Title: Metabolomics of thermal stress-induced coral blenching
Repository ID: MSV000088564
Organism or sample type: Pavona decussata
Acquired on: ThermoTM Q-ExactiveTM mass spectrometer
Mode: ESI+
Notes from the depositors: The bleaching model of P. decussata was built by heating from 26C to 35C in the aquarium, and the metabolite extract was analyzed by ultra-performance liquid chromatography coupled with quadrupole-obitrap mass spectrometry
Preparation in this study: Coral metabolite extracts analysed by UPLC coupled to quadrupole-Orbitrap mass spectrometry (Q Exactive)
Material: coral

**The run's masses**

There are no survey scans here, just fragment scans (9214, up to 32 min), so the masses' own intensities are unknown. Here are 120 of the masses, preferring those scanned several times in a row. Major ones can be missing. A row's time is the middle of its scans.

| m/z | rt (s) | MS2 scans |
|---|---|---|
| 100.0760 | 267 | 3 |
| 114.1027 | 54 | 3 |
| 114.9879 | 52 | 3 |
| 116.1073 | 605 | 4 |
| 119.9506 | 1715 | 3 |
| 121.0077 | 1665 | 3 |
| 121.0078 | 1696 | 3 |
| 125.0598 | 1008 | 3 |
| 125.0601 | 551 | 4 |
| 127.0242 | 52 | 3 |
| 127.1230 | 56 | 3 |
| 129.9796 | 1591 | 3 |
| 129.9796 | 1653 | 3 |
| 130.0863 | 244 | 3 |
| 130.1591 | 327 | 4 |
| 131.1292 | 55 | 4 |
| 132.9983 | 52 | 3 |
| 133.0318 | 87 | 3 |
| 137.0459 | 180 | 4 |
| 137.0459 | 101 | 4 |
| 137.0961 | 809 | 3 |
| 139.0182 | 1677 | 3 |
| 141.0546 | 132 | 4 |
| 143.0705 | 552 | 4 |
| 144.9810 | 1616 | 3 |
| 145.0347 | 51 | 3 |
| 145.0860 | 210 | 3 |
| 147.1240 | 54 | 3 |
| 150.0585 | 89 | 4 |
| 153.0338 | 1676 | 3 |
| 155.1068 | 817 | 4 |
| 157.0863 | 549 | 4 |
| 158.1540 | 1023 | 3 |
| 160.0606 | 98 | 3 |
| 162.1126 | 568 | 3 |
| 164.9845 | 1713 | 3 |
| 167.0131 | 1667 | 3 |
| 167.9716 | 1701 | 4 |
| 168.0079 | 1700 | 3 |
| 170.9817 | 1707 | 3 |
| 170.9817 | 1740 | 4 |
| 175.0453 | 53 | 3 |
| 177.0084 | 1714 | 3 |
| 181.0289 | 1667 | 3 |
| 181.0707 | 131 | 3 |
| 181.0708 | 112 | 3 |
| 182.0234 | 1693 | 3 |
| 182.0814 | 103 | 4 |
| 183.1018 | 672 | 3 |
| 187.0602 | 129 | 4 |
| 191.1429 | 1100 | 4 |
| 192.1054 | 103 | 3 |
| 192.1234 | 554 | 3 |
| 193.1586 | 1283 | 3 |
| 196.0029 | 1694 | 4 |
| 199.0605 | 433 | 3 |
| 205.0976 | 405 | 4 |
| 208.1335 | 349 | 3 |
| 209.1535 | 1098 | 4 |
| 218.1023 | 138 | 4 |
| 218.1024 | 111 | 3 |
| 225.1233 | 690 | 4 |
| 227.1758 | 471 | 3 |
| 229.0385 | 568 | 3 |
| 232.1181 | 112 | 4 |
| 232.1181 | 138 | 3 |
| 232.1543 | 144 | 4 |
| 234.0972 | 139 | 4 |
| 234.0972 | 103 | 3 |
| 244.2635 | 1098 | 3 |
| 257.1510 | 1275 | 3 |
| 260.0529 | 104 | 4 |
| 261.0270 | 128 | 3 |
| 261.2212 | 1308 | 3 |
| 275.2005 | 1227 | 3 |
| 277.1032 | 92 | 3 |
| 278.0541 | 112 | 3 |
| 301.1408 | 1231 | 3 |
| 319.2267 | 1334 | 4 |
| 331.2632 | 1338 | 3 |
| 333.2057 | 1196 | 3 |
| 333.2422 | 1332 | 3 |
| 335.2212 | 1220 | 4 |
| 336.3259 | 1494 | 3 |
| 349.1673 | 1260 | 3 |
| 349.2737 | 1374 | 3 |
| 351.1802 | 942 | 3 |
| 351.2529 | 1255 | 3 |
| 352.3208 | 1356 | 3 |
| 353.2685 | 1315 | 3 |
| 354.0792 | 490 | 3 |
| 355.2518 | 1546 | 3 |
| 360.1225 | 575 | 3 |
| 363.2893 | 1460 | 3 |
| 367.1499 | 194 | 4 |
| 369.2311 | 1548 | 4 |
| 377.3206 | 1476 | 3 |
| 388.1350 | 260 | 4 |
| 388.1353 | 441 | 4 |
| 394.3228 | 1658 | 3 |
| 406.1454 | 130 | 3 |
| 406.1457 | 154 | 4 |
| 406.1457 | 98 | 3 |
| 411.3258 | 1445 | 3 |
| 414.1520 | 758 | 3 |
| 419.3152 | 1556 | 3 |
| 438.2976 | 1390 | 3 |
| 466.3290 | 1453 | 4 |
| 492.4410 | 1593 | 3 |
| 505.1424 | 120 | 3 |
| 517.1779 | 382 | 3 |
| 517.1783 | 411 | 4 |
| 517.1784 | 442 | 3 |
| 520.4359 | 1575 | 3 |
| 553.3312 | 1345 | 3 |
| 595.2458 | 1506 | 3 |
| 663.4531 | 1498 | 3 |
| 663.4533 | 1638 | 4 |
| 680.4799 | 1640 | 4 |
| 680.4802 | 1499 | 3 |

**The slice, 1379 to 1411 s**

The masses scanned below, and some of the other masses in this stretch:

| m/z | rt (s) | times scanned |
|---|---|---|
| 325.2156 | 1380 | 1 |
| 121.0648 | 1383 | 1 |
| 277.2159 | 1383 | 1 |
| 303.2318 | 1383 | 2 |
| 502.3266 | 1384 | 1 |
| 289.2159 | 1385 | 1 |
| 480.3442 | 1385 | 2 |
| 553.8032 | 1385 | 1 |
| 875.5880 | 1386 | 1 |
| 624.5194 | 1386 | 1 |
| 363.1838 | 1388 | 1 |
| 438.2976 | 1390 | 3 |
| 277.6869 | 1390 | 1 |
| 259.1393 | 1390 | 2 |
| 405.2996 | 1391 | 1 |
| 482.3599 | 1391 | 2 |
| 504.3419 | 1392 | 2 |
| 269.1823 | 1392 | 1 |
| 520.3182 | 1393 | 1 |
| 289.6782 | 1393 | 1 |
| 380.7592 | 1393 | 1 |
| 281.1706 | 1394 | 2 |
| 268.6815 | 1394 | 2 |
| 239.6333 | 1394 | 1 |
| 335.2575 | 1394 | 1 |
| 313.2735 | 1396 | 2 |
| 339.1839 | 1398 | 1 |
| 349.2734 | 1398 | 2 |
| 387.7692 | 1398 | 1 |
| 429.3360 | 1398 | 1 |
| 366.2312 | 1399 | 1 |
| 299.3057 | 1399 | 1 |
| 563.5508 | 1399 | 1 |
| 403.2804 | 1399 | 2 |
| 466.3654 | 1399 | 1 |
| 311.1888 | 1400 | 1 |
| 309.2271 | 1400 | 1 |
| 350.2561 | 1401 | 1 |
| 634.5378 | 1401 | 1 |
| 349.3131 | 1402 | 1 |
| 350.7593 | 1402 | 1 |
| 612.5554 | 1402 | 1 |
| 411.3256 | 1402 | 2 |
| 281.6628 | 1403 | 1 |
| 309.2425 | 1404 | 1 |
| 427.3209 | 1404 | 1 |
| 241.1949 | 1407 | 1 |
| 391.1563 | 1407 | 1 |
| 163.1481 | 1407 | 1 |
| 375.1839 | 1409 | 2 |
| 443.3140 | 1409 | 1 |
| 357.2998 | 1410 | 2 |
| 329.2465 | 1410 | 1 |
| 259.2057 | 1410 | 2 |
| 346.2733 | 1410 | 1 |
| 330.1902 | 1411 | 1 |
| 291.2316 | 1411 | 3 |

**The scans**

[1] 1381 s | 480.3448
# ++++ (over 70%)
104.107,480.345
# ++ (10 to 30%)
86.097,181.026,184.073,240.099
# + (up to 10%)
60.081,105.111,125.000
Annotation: Ion formula C24H51NO6P+; adduct and structure open. (p = 1.00). Likely class: Glycerophospholipids.
Peaks:
- 60.081 C3H10N+
- 86.097 C5H12N+
- 104.107 C5H14NO+
- 125.000 C2H6O4P+
- 181.026 C5H10O5P+
- 184.073 C5H15NO4P+
- 240.099 C8H19NO5P+
- 480.345 precursor

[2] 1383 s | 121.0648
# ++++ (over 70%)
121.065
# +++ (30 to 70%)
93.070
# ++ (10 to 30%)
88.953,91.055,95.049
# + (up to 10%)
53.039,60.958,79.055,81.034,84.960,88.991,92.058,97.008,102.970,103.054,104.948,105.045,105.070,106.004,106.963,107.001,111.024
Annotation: Ion formula C8H9O+; adduct and structure open. (p = 0.98).
Peaks:
- 53.039 C4H5+
- 91.055 C7H7+
- 93.070 C7H9+
- 95.049 C6H7O+
- 103.054 C8H7+
- 121.065 precursor

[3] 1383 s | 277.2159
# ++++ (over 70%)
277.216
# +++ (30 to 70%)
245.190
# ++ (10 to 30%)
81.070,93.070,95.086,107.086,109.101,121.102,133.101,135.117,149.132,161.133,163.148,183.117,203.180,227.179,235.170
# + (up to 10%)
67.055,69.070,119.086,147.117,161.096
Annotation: Ion formula C18H29O2+; adduct and structure open. (p = 1.00).
Peaks:
- 67.055 C5H7+
- 69.070 C5H9+
- 81.070 C6H9+
- 93.070 C7H9+
- 95.086 C7H11+
- 107.086 C8H11+
- 109.101 C8H13+
- 119.086 C9H11+
- 121.102 C9H13+
- 133.101 C10H13+
- 135.117 C10H15+
- 147.117 C11H15+
- 149.132 C11H17+
- 161.096 C11H13O+
- 161.133 C12H17+
- 163.148 C12H19+
- 203.180 C15H23+
- 227.179 C17H23+
- 235.170 C15H23O2+
- 245.190 C17H25O+
- 277.216 precursor

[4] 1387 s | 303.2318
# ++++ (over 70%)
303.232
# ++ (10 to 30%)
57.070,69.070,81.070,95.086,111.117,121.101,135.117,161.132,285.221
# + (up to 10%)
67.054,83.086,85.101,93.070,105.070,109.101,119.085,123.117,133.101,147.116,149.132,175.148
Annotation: Ion formula C20H31O2+; adduct and structure open. (p = 1.00).
Ranked candidates for C20H30O2 [M+H]+:
- 0.43 (5xi,9xi,13alpha)-Pimara-7,15-dien-18-oic acid, C=CC1(C)CCC2C(=CCC3C(C)(C(=O)O)CCCC23C)C1
- 0.57 other
Peaks:
- 57.070 C4H9+
- 67.054 C5H7+
- 69.070 C5H9+
- 81.070 C6H9+
- 83.086 C6H11+
- 85.101 C6H13+
- 93.070 C7H9+
- 95.086 C7H11+
- 105.070 C8H9+
- 109.101 C8H13+
- 111.117 C8H15+
- 119.085 C9H11+
- 121.101 C9H13+
- 123.117 C9H15+
- 133.101 C10H13+
- 135.117 C10H15+
- 147.116 C11H15+
- 149.132 C11H17+
- 161.132 C12H17+
- 175.148 C13H19+
- 285.221 C20H29O+
- 303.232 precursor

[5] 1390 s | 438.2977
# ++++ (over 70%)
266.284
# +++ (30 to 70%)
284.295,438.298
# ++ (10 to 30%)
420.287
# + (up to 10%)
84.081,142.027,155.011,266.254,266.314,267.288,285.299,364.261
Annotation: LPE O-16:1, C21H44NO6P, [M+H]+ (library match).
Peaks:
- 84.081 C5H10N+
- 142.027 C2H9NO4P+
- 155.011 C3H8O5P+
- 266.284 C18H36N+
- 284.295 C18H38NO+
- 364.261 C18H39NO4P+
- 420.287 C21H43NO5P+
- 438.298 precursor

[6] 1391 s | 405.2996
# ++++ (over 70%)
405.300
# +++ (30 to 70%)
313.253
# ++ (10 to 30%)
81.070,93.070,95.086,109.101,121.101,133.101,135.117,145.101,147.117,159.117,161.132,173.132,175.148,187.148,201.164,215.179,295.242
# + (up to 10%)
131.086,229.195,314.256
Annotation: Ion C25H41O4+, likely [M+H]+ of C25H40O4; structure open. (p = 0.91). Likely class: Glycerolipids.
Peaks:
- 81.070 C6H9+
- 93.070 C7H9+
- 95.086 C7H11+
- 109.101 C8H13+
- 121.101 C9H13+
- 131.086 C10H11+
- 133.101 C10H13+
- 135.117 C10H15+
- 145.101 C11H13+
- 147.117 C11H15+
- 159.117 C12H15+
- 161.132 C12H17+
- 173.132 C13H17+
- 175.148 C13H19+
- 187.148 C14H19+
- 201.164 C15H21+
- 229.195 C17H25+
- 295.242 C22H31+
- 313.253 C22H33O+
- 405.300 precursor

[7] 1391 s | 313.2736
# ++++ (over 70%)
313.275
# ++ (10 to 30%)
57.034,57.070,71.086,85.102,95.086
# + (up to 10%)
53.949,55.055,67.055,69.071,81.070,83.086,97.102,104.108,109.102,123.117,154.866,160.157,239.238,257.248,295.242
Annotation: Ion formula C19H37O3+; adduct and structure open. (p = 1.00). Likely class: Glycerolipids.
Peaks:
- 55.055 C4H7+
- 57.034 C3H5O+
- 57.070 C4H9+
- 67.055 C5H7+
- 69.071 C5H9+
- 71.086 C5H11+
- 81.070 C6H9+
- 83.086 C6H11+
- 85.102 C6H13+
- 95.086 C7H11+
- 97.102 C7H13+
- 109.102 C8H13+
- 123.117 C9H15+
- 239.238 C16H31O+
- 257.248 C16H33O2+
- 313.275 precursor

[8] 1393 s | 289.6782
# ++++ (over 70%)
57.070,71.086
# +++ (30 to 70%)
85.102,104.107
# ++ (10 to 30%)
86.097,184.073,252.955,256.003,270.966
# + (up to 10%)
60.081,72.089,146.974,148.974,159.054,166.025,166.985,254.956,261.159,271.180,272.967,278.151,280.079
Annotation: Small ions: 86.097 C5H12N+, 85.102 C6H13+, 71.086 C5H11+, 60.081 C3H10N+, 57.070 C4H9+.

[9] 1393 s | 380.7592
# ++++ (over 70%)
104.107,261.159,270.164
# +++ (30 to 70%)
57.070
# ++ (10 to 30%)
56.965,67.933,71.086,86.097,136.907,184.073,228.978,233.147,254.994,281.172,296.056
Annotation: Small ions: 104.107 C5H14NO+, 86.097 C5H12N+, 71.086 C5H11+, 57.070 C4H9+. Possible markers: 104.107 (choline).

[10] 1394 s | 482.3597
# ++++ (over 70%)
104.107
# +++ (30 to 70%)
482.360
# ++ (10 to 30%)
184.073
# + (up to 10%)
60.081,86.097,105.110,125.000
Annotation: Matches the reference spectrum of LPC O-16:0: C24H52NO6P, ion [M+H]+.
Peaks:
- 60.081 C3H10N+
- 86.097 C5H12N+
- 104.107 C5H14NO+
- 125.000 C2H6O4P+
- 184.073 C5H15NO4P+
- 482.360 precursor

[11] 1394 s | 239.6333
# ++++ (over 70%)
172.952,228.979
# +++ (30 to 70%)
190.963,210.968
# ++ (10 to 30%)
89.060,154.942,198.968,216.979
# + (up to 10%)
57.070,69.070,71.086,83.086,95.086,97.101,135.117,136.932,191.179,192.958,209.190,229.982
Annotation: Likely inorganic or metal-containing ion. (p = 0.80)

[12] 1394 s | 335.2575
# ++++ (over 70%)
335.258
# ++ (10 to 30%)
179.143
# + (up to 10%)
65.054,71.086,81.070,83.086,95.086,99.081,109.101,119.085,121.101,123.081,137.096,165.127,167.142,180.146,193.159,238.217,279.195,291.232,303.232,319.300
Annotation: Ion formula C21H35O3+; adduct and structure open. (p = 0.99).
Peaks:
- 71.086 C5H11+
- 81.070 C6H9+
- 83.086 C6H11+
- 95.086 C7H11+
- 99.081 C6H11O+
- 109.101 C8H13+
- 119.085 C9H11+
- 121.101 C9H13+
- 123.081 C8H11O+
- 137.096 C9H13O+
- 165.127 C11H17O+
- 167.142 C11H19O+
- 179.143 C12H19O+
- 193.159 C13H21O+
- 279.195 C17H27O3+
- 291.232 C19H31O2+
- 303.232 C20H31O2+
- 335.258 precursor

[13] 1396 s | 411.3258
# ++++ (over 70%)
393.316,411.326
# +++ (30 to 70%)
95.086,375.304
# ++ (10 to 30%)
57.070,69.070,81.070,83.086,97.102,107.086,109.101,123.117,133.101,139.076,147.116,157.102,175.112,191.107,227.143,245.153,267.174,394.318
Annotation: Ion formula C28H43O2+; adduct and structure open. (p = 0.98). Likely class: Steroids and steroid derivatives.
Peaks:
- 57.070 C4H9+
- 69.070 C5H9+
- 81.070 C6H9+
- 83.086 C6H11+
- 95.086 C7H11+
- 97.102 C7H13+
- 107.086 C8H11+
- 109.101 C8H13+
- 123.117 C9H15+
- 133.101 C10H13+
- 139.076 C8H11O2+
- 147.116 C11H15+
- 157.102 C12H13+
- 175.112 C12H15O+
- 191.107 C12H15O2+
- 227.143 C16H19O+
- 267.174 C19H23O+
- 375.304 C28H39+
- 393.316 C28H41O+
- 411.326 precursor

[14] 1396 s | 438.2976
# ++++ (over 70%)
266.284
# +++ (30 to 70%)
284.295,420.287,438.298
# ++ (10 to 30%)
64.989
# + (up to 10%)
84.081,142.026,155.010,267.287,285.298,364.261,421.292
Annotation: Lipid LPE O-16:1 (C21H44NO6P, [M+H]+), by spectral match. Double-bond position and branching are not determined. Compound class: ether lysophosphatidylethanolamine.
Peaks:
- 84.081 C5H10N+
- 142.026 C2H9NO4P+
- 155.010 C3H8O5P+
- 266.284 C18H36N+
- 284.295 C18H38NO+
- 364.261 C18H39NO4P+
- 420.287 C21H43NO5P+
- 438.298 precursor

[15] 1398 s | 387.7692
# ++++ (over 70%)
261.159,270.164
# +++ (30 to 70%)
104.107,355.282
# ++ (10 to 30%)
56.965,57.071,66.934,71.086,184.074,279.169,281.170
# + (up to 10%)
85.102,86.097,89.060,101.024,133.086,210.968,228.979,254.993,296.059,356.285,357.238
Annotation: Small ions: 133.086 C6H13O3+, 104.107 C5H14NO+, 101.024 C4H5O3+, 89.060 C4H9O2+, 86.097 C5H12N+, 85.102 C6H13+, 71.086 C5H11+, 57.071 C4H9+. Possible markers: 104.107 (choline).

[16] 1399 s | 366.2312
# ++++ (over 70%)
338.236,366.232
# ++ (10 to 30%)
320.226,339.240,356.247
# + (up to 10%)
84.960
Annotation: Precursor loses CO to 338.236, CH2O2 to 320.226. Formula candidates: C17H36NO5S+ 0.32.

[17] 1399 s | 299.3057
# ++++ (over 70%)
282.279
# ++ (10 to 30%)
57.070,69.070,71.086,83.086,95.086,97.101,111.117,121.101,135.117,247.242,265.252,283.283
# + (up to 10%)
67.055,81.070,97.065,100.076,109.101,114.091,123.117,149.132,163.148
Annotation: Ion C18H39N2O+, likely [M+H]+ of C18H38N2O; structure open. (p = 0.90).
Peaks:
- 57.070 C4H9+
- 67.055 C5H7+
- 69.070 C5H9+
- 71.086 C5H11+
- 81.070 C6H9+
- 83.086 C6H11+
- 95.086 C7H11+
- 97.065 C6H9O+
- 97.101 C7H13+
- 100.076 C5H10NO+
- 109.101 C8H13+
- 111.117 C8H15+
- 114.091 C6H12NO+
- 121.101 C9H13+
- 123.117 C9H15+
- 135.117 C10H15+
- 149.132 C11H17+
- 163.148 C12H19+
- 282.279 C18H36NO+

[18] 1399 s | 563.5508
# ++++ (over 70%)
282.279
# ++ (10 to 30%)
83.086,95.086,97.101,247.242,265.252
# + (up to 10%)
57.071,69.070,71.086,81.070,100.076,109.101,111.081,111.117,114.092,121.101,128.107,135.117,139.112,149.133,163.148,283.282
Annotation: Ion formula C36H71N2O2+; adduct and structure open. (p = 1.00). Likely class: Fatty Acyls.
Peaks:
- 57.071 C4H9+
- 69.070 C5H9+
- 71.086 C5H11+
- 81.070 C6H9+
- 83.086 C6H11+
- 95.086 C7H11+
- 97.101 C7H13+
- 100.076 C5H10NO+
- 109.101 C8H13+
- 111.081 C7H11O+
- 111.117 C8H15+
- 114.092 C6H12NO+
- 121.101 C9H13+
- 128.107 C7H14NO+
- 135.117 C10H15+
- 149.133 C11H17+
- 163.148 C12H19+
- 247.242 C18H31+
- 265.252 C18H33O+
- 282.279 C18H36NO+

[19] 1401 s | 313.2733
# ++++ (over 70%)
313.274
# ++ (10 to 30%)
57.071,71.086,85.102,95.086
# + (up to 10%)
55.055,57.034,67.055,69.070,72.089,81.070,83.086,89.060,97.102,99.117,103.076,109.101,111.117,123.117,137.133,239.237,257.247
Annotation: Ion formula C19H37O3+; adduct and structure open. (p = 1.00). Likely class: Glycerolipids.
Peaks:
- 55.055 C4H7+
- 57.034 C3H5O+
- 57.071 C4H9+
- 67.055 C5H7+
- 69.070 C5H9+
- 71.086 C5H11+
- 81.070 C6H9+
- 83.086 C6H11+
- 85.102 C6H13+
- 95.086 C7H11+
- 97.102 C7H13+
- 99.117 C7H15+
- 103.076 C5H11O2+
- 109.101 C8H13+
- 111.117 C8H15+
- 123.117 C9H15+
- 137.133 C10H17+
- 239.237 C16H31O+
- 257.247 C16H33O2+
- 313.274 precursor

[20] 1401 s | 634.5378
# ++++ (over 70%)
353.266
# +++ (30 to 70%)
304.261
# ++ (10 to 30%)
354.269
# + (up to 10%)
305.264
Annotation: Ion formula probably C37H73NNaO5+. This ion alone may not settle the call. (p = 0.82).
Peaks:
- 304.261 C18H35NNaO+
- 353.266 C19H38NaO4+

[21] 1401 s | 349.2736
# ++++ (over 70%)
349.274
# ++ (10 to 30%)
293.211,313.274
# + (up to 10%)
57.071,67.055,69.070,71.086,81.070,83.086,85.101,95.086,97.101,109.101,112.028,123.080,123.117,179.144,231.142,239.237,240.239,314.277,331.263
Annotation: Ion formula C22H37O3+; adduct and structure open. (p = 0.99).
Peaks:
- 57.071 C4H9+
- 67.055 C5H7+
- 69.070 C5H9+
- 71.086 C5H11+
- 81.070 C6H9+
- 83.086 C6H11+
- 85.101 C6H13+
- 95.086 C7H11+
- 97.101 C7H13+
- 109.101 C8H13+
- 123.080 C8H11O+
- 123.117 C9H15+
- 179.144 C12H19O+
- 239.237 C16H31O+
- 293.211 C18H29O3+
- 331.263 C22H35O2+
- 349.274 precursor

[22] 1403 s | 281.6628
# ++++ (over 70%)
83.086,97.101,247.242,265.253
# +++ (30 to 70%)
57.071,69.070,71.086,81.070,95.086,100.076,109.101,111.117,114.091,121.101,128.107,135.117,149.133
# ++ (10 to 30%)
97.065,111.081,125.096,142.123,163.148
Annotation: Small ions: 81.070 C6H9+, 71.086 C5H11+, 69.070 C5H9+, 57.071 C4H9+.

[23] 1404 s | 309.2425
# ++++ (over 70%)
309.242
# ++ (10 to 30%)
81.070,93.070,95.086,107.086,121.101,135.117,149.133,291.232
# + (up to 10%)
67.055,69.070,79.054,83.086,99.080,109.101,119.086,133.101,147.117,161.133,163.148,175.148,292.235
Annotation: Ion formula C19H33O3+; adduct and structure open. (p = 1.00).
Peaks:
- 67.055 C5H7+
- 69.070 C5H9+
- 79.054 C6H7+
- 81.070 C6H9+
- 83.086 C6H11+
- 93.070 C7H9+
- 95.086 C7H11+
- 99.080 C6H11O+
- 107.086 C8H11+
- 109.101 C8H13+
- 119.086 C9H11+
- 121.101 C9H13+
- 133.101 C10H13+
- 135.117 C10H15+
- 147.117 C11H15+
- 149.133 C11H17+
- 161.133 C12H17+
- 163.148 C12H19+
- 175.148 C13H19+
- 291.232 C19H31O2+
- 309.242 precursor

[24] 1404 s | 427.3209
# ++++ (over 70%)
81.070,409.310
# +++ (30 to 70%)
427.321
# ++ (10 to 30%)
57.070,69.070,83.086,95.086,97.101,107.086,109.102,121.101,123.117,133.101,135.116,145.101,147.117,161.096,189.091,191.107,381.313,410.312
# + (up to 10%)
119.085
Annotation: Ion formula C28H43O3+; adduct and structure open. (p = 1.00). Likely class: Steroids and steroid derivatives.
Peaks:
- 57.070 C4H9+
- 69.070 C5H9+
- 81.070 C6H9+
- 83.086 C6H11+
- 95.086 C7H11+
- 97.101 C7H13+
- 107.086 C8H11+
- 109.102 C8H13+
- 119.085 C9H11+
- 121.101 C9H13+
- 123.117 C9H15+
- 133.101 C10H13+
- 135.116 C10H15+
- 145.101 C11H13+
- 147.117 C11H15+
- 161.096 C11H13O+
- 189.091 C12H13O2+
- 191.107 C12H15O2+
- 409.310 C28H41O2+
- 427.321 precursor

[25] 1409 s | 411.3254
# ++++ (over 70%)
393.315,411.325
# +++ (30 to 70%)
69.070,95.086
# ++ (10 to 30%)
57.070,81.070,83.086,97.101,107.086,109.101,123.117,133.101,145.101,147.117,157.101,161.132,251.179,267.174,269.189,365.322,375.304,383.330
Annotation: Ion formula C28H43O2+; adduct and structure open. (p = 1.00). Likely class: Steroids and steroid derivatives.
Peaks:
- 57.070 C4H9+
- 69.070 C5H9+
- 81.070 C6H9+
- 83.086 C6H11+
- 95.086 C7H11+
- 97.101 C7H13+
- 107.086 C8H11+
- 109.101 C8H13+
- 123.117 C9H15+
- 133.101 C10H13+
- 145.101 C11H13+
- 147.117 C11H15+
- 157.101 C12H13+
- 161.132 C12H17+
- 267.174 C19H23O+
- 365.322 C27H41+
- 375.304 C28H39+
- 393.315 C28H41O+
- 411.325 precursor

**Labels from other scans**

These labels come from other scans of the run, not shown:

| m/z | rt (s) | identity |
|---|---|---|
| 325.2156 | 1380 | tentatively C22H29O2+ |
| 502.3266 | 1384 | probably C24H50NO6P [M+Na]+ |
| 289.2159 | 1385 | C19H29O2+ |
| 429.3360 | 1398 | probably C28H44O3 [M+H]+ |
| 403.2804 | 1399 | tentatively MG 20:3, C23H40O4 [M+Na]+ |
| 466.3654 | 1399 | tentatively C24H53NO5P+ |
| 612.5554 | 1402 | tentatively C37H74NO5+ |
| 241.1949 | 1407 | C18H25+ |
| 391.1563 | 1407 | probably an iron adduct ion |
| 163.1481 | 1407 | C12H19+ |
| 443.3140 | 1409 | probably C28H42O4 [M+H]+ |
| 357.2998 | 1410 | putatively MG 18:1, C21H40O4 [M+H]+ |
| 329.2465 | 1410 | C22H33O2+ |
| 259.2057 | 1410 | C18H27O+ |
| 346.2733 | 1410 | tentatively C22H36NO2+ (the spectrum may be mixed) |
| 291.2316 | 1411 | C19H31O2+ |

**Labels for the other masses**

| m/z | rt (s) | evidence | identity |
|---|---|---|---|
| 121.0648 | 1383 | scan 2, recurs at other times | C8H9O+ (perhaps background, or a peak's tail) |
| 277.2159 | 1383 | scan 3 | C18H29O2+ |
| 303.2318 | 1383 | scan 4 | C20H31O2+ |
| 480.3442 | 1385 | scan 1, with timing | probably [M+H]+ of the molecule that gives 502.3266 (C24H50NO6P) |
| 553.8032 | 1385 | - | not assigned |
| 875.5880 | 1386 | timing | probably [2M+H]+ of the molecule that gives 438.2976 (putatively LPE O-16:1) |
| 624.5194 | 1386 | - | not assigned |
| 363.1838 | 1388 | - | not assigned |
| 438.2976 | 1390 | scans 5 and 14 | putatively LPE O-16:1, C21H44NO6P [M+H]+ |
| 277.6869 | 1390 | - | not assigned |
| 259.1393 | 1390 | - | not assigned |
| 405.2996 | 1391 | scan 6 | probably C25H40O4 [M+H]+ |
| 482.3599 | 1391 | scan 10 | putatively LPC O-16:0, C24H52NO6P [M+H]+ |
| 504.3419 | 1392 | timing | probably [M+Na]+ of the molecule that gives 482.3599 (putatively LPC O-16:0) |
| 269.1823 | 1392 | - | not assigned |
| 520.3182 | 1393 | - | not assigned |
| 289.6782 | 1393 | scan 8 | not assigned |
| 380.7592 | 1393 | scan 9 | not assigned |
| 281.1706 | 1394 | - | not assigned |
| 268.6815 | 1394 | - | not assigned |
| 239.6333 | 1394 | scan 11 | probably an inorganic or metal-containing ion |
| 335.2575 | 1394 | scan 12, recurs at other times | C21H35O3+ (perhaps background, or a peak's tail) |
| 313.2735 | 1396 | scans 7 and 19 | C19H37O3+ |
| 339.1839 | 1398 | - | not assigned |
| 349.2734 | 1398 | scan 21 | C22H37O3+ |
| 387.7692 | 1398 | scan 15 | not assigned |
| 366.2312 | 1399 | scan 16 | not assigned |
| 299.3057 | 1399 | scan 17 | probably C18H38N2O [M+H]+ |
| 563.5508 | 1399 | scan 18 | C36H71N2O2+ |
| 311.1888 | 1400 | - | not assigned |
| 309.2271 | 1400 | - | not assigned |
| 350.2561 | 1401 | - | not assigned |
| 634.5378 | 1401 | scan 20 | tentatively C37H73NNaO5+ |
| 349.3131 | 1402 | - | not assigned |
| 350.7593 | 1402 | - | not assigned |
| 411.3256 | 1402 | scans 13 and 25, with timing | probably [M+H-H2O]+ of the molecule that gives 429.3360 (C28H44O3) |
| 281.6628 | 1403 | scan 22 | not assigned |
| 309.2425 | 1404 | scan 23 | C19H33O3+ |
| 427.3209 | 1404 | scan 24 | C28H43O3+ |
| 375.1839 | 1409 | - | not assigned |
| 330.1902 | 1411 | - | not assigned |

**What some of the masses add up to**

- At 1384 s, 2 masses probably come from one molecule, C24H50NO6P: 502.3266 [M+Na]+ and 480.3442 [M+H]+.
- At 1390 s, 2 masses probably come from one molecule, putatively LPE O-16:1 (C21H44NO6P): 438.2976 [M+H]+ and 875.5880 [2M+H]+.
- At 1391 s, 2 masses probably come from one molecule, putatively LPC O-16:0 (C24H52NO6P): 482.3599 [M+H]+ and 504.3419 [M+Na]+.
- At 1398 s, 2 masses probably come from one molecule, C28H44O3: 429.3360 [M+H]+ and 411.3256 [M+H-H2O]+.